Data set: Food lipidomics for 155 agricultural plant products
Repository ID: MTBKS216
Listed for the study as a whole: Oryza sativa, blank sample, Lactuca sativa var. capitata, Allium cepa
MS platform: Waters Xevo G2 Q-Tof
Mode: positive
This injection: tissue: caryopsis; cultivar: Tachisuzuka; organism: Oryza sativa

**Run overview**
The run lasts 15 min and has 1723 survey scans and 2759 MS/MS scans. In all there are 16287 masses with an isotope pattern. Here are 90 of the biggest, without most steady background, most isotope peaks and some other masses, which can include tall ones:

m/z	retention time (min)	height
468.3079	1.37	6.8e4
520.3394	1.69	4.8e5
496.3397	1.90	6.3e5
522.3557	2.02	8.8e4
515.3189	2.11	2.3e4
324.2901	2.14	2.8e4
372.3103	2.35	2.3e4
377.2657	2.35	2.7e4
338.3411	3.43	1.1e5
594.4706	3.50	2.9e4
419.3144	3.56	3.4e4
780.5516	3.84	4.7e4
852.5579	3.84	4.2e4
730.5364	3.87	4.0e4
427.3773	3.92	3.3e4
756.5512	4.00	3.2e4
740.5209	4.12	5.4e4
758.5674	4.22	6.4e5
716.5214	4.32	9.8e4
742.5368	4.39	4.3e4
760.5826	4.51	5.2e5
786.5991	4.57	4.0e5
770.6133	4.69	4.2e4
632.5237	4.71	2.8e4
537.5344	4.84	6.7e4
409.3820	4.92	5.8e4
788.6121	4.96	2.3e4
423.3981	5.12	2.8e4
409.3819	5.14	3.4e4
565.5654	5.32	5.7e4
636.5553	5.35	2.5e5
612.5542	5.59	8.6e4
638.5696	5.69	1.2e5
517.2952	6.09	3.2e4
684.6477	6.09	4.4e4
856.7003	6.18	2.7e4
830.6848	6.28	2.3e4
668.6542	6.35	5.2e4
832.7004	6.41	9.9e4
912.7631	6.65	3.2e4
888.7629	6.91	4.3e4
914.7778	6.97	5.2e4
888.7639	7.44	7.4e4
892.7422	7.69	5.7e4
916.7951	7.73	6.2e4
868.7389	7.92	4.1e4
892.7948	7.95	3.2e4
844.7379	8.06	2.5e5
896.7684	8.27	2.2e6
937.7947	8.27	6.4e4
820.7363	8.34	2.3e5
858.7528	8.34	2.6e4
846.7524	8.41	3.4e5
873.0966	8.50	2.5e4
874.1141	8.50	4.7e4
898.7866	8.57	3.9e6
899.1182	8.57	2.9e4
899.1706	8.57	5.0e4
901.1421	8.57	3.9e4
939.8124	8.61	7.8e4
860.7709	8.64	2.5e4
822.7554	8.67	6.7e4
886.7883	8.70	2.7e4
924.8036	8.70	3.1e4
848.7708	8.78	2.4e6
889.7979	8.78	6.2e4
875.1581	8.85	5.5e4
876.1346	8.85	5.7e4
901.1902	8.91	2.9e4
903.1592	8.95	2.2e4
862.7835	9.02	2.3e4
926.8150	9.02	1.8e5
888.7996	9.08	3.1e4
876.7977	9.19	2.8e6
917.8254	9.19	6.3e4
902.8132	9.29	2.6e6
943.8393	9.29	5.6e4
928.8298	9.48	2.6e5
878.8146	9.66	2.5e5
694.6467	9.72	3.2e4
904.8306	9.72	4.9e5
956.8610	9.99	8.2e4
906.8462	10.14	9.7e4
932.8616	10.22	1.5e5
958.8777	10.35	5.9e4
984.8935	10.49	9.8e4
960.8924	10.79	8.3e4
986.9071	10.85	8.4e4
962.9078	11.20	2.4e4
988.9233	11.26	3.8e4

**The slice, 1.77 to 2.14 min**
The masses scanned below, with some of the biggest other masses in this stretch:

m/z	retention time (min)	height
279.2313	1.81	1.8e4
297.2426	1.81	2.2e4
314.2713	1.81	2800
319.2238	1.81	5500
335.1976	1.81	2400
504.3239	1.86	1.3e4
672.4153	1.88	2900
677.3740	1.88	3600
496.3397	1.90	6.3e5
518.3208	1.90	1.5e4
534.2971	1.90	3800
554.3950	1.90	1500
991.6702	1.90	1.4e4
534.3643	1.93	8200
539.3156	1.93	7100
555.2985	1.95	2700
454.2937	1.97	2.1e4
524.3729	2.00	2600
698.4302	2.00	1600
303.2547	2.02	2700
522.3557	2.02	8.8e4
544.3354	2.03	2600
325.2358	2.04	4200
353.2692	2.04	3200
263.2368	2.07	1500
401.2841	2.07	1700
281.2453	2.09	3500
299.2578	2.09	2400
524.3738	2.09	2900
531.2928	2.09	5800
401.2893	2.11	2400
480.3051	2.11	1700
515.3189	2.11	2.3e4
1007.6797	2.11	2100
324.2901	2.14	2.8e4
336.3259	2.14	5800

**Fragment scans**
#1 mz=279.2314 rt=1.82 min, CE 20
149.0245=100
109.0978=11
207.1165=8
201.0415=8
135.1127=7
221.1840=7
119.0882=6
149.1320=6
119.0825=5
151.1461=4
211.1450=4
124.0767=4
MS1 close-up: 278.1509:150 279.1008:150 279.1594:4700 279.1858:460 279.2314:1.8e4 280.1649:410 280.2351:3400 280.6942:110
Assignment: Best ion formula, uncertain: C18H31O2+. Some main peaks are unassigned, so the spectrum may be mixed.

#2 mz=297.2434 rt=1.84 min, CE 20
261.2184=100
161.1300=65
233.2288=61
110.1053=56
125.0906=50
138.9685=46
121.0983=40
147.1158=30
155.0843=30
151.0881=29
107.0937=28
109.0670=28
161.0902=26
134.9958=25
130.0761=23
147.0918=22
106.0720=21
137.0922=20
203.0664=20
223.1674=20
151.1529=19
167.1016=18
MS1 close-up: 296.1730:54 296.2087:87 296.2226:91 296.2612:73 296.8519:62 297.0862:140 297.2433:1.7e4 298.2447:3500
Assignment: Best ion formula, uncertain: C18H33O3+. Another ion of the same compound would help confirm this. Some main peaks are unassigned, so the spectrum may be mixed.

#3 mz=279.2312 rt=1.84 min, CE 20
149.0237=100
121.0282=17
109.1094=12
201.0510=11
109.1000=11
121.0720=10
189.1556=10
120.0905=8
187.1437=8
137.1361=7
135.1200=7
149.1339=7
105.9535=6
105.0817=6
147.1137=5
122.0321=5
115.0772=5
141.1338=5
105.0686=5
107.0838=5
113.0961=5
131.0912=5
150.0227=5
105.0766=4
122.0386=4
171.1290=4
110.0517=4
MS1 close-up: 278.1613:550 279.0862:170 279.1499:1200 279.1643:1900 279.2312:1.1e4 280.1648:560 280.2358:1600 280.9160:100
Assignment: Best ion formula, uncertain: C18H31O2+. This scan alone may not settle the call. Some main peaks are unassigned, so the spectrum may be mixed.

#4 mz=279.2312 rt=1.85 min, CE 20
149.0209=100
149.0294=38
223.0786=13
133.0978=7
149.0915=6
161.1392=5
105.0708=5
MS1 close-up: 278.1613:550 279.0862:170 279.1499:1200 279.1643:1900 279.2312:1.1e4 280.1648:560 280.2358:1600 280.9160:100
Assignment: Best ion formula, uncertain: C18H31O2+. This scan alone may not settle the call. Some main peaks are unassigned, so the spectrum may be mixed.

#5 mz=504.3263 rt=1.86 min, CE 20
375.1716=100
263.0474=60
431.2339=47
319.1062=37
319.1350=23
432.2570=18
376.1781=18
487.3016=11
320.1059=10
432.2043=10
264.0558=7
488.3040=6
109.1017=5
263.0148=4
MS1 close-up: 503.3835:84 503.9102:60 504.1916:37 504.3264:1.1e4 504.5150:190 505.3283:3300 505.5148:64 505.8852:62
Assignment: Best ion formula, uncertain: C29H47NO4P+. (p = 0.75).
Assigned peaks: 431.2339: C25H36O4P+ loss of C4H11N | 376.1781: C21H29O4P+• | 375.1716: C21H28O4P+ | 320.1059: C16H19NO4P+ | 319.1350: C17H22NO3P+• | 263.0474: C13H12O4P+ | 109.1017: C8H13+

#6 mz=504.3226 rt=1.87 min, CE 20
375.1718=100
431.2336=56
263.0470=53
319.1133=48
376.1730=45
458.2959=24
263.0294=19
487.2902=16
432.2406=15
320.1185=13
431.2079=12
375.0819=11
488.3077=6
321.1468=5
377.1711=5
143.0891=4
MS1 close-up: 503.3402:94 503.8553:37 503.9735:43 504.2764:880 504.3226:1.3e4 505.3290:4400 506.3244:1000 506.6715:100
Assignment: Tentatively CC(C)(C)c1cc2c(c(C(C)(C)C)c1)OP(=O)(O)Oc1c(cc(C(C)(C)C)cc1C(C)(C)C)C2 (C29H43O4P, [M+NH4]+). (p = 0.58).
Chance of each structure for C29H43O4P [M+NH4]+: CC(C)(C)c1cc2c(c(C(C)(C)C)c1)OP(=O)(O)Oc1c(cc(C(C)(C)C)cc1C(C)(C)C)C2 58% | none of these 42%
Assigned peaks: 458.2959: C28H43O3P+• | 432.2406: C25H37O4P+• | 431.2336: C25H36O4P+ loss of C4H11N | 375.1718: C21H28O4P+ | 263.0470: C13H12O4P+

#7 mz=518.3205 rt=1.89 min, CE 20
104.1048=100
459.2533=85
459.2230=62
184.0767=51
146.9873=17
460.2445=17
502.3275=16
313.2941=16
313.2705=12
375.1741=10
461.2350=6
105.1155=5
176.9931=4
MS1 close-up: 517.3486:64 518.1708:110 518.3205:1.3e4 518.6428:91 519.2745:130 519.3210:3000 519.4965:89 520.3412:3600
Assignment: Ion formula C24H50NNaO7P+; adduct and structure open. Some main peaks are unassigned, so the spectrum may be mixed.

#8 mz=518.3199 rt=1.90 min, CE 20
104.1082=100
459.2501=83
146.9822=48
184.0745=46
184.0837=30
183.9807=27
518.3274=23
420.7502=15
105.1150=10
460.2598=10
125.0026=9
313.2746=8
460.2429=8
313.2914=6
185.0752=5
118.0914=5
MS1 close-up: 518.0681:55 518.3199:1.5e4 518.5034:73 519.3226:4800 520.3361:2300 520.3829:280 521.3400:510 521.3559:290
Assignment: Ion formula C24H50NNaO7P+; adduct and structure open. This scan alone may not settle the call.

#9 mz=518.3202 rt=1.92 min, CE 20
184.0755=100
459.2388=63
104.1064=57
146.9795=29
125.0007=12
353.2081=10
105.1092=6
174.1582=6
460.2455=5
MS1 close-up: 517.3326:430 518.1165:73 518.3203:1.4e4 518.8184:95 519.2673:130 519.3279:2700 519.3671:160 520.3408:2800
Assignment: Ion formula C24H50NNaO7P+; adduct and structure open. (p = 0.98). Class: Glycerophospholipids. This scan alone may not settle the call.
Assigned peaks: 460.2455: C20H40NNaO7P+ loss of C4H10 | 184.0755: C12H10NO+ | 104.1064: C5H14NO+

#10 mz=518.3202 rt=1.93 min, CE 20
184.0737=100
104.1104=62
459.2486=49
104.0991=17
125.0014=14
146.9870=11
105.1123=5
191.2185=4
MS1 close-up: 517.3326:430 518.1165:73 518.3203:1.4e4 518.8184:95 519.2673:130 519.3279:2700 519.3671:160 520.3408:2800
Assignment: Ion formula C24H50NNaO7P+; adduct and structure open. This scan alone may not settle the call. (p = 0.98).
Assigned peaks: 459.2486: C21H41NaO7P+ loss of C3H9N

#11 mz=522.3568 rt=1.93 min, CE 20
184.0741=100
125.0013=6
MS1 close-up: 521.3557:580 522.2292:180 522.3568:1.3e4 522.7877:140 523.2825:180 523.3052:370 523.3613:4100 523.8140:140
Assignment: Ion formula C26H53NO7P+; adduct and structure open. (p = 0.98). Class: Glycerophospholipids. This scan alone may not settle the call.
Assigned peaks: 184.0741: C5H15NO4P+

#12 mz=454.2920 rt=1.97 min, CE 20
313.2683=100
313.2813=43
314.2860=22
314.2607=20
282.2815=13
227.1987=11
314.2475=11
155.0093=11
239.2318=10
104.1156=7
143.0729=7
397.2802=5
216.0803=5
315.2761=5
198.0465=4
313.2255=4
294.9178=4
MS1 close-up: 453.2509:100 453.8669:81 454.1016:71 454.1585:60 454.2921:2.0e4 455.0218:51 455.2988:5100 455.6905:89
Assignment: Ion formula C21H45NO7P+; adduct and structure open. This scan alone may not settle the call.

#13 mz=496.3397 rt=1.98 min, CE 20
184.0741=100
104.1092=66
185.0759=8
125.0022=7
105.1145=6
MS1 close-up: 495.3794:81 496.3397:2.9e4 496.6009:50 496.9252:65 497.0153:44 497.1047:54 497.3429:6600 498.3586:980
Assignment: Comes out with scan 7, and together they fit one molecule, C24H50NO7P, as [M+Na]+ there and [M+H]+ here. The ion is then C24H51NO7P+.
Assigned peaks: 184.0741: C5H15NO4P+

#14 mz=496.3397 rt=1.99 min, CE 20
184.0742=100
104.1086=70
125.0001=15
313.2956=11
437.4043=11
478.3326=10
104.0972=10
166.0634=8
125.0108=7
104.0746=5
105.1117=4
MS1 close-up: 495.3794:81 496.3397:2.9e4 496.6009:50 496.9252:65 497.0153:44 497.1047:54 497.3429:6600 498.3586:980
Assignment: Appears at about the same time as scan 7, and the two masses fit one molecule, C24H50NO7P, as [M+Na]+ there and [M+H]+ here. The ion is then C24H51NO7P+.
Assigned peaks: 184.0742: C5H15NO4P+ | 166.0634: C5H13NO3P+ | 125.0001: C2H6O4P+

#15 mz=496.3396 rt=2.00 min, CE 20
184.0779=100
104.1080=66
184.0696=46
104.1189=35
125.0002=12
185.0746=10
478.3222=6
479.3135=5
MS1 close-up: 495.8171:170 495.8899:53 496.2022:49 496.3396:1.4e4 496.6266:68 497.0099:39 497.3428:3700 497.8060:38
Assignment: Comes out with scan 7, and together they fit one molecule, C24H50NO7P, as [M+Na]+ there and [M+H]+ here. The ion is then C24H51NO7P+.

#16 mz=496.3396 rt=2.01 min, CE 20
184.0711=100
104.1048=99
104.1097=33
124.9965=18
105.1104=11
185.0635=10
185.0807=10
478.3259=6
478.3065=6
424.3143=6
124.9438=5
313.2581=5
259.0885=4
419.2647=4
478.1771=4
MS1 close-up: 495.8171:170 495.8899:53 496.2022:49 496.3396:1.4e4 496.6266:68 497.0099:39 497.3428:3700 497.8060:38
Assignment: Elutes with scan 7, and together they fit one molecule, C24H50NO7P, as [M+Na]+ there and [M+H]+ here. That would make the ion C24H51NO7P+.

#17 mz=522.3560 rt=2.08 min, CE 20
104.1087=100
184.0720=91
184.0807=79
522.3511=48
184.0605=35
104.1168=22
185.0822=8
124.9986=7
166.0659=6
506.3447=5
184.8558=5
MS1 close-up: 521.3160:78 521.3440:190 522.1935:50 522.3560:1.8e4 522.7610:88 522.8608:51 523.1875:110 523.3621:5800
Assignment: Ion formula C26H53NO7P+; adduct and structure open.

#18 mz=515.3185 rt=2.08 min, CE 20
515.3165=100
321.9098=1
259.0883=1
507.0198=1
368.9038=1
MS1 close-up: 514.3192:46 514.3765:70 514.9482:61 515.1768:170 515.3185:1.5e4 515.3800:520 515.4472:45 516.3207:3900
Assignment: Best ion formula, uncertain: C25H48NaO9+. Another ion of the same compound would help confirm this.

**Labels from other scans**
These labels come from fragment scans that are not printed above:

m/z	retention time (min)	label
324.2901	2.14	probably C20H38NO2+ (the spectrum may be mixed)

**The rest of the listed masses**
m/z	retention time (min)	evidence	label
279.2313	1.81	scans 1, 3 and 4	tentatively C18H31O2+ (the spectrum may be mixed)
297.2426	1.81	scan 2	tentatively C18H33O3+ (the spectrum may be mixed), which with 319.2238, 314.2713 and 335.1976 fits [M+H]+ of C18H32O3
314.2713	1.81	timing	probably [M+NH4]+ of the molecule that gives 297.2426 (tentatively C18H32O3)
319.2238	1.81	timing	probably [M+Na]+ of the molecule that gives 297.2426 (tentatively C18H32O3)
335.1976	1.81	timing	probably [M+K]+ of the molecule that gives 297.2426 (tentatively C18H32O3)
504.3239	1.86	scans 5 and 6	tentatively CC(C)(C)c1cc2c(c(C(C)(C)C)c1)OP(=O)(O)Oc1c(cc(C(C)(C)C)cc1C(C)(C)C)C2, C29H43O4P [M+NH4]+, usually a lab contaminant
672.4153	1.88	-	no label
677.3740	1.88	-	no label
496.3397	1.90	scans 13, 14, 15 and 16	probably C24H51NO7P+, which with 518.3208, 534.2971 and 991.6702 fits [M+H]+ of C24H50NO7P
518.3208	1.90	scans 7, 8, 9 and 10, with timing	probably [M+Na]+ of the molecule that gives 496.3397 (C24H50NO7P)
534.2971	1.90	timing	probably [M+K]+ of the molecule that gives 496.3397 (C24H50NO7P)
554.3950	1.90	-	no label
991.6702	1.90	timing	probably [2M+H]+ of the molecule that gives 496.3397 (C24H50NO7P)
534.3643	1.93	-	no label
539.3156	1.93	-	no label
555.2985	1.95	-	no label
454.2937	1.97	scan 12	probably C21H45NO7P+
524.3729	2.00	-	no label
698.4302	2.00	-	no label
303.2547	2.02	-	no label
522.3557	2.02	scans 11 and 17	probably C26H53NO7P+
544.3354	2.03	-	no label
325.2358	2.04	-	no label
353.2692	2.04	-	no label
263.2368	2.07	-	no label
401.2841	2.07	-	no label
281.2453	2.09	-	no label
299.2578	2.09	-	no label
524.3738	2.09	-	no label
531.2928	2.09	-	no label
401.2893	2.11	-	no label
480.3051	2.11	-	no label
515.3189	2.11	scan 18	tentatively C25H48NaO9+
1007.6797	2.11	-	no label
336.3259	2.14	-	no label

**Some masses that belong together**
- At 1.81 min, 4 masses probably come from one molecule, C18H32O3: 297.2426 [M+H]+, 319.2238 [M+Na]+, 314.2713 [M+NH4]+ and 335.1976 [M+K]+.
- At 1.90 min, 4 masses probably come from one molecule, C24H50NO7P: 496.3397 [M+H]+, 518.3208 [M+Na]+, 534.2971 [M+K]+ and 991.6702 [2M+H]+.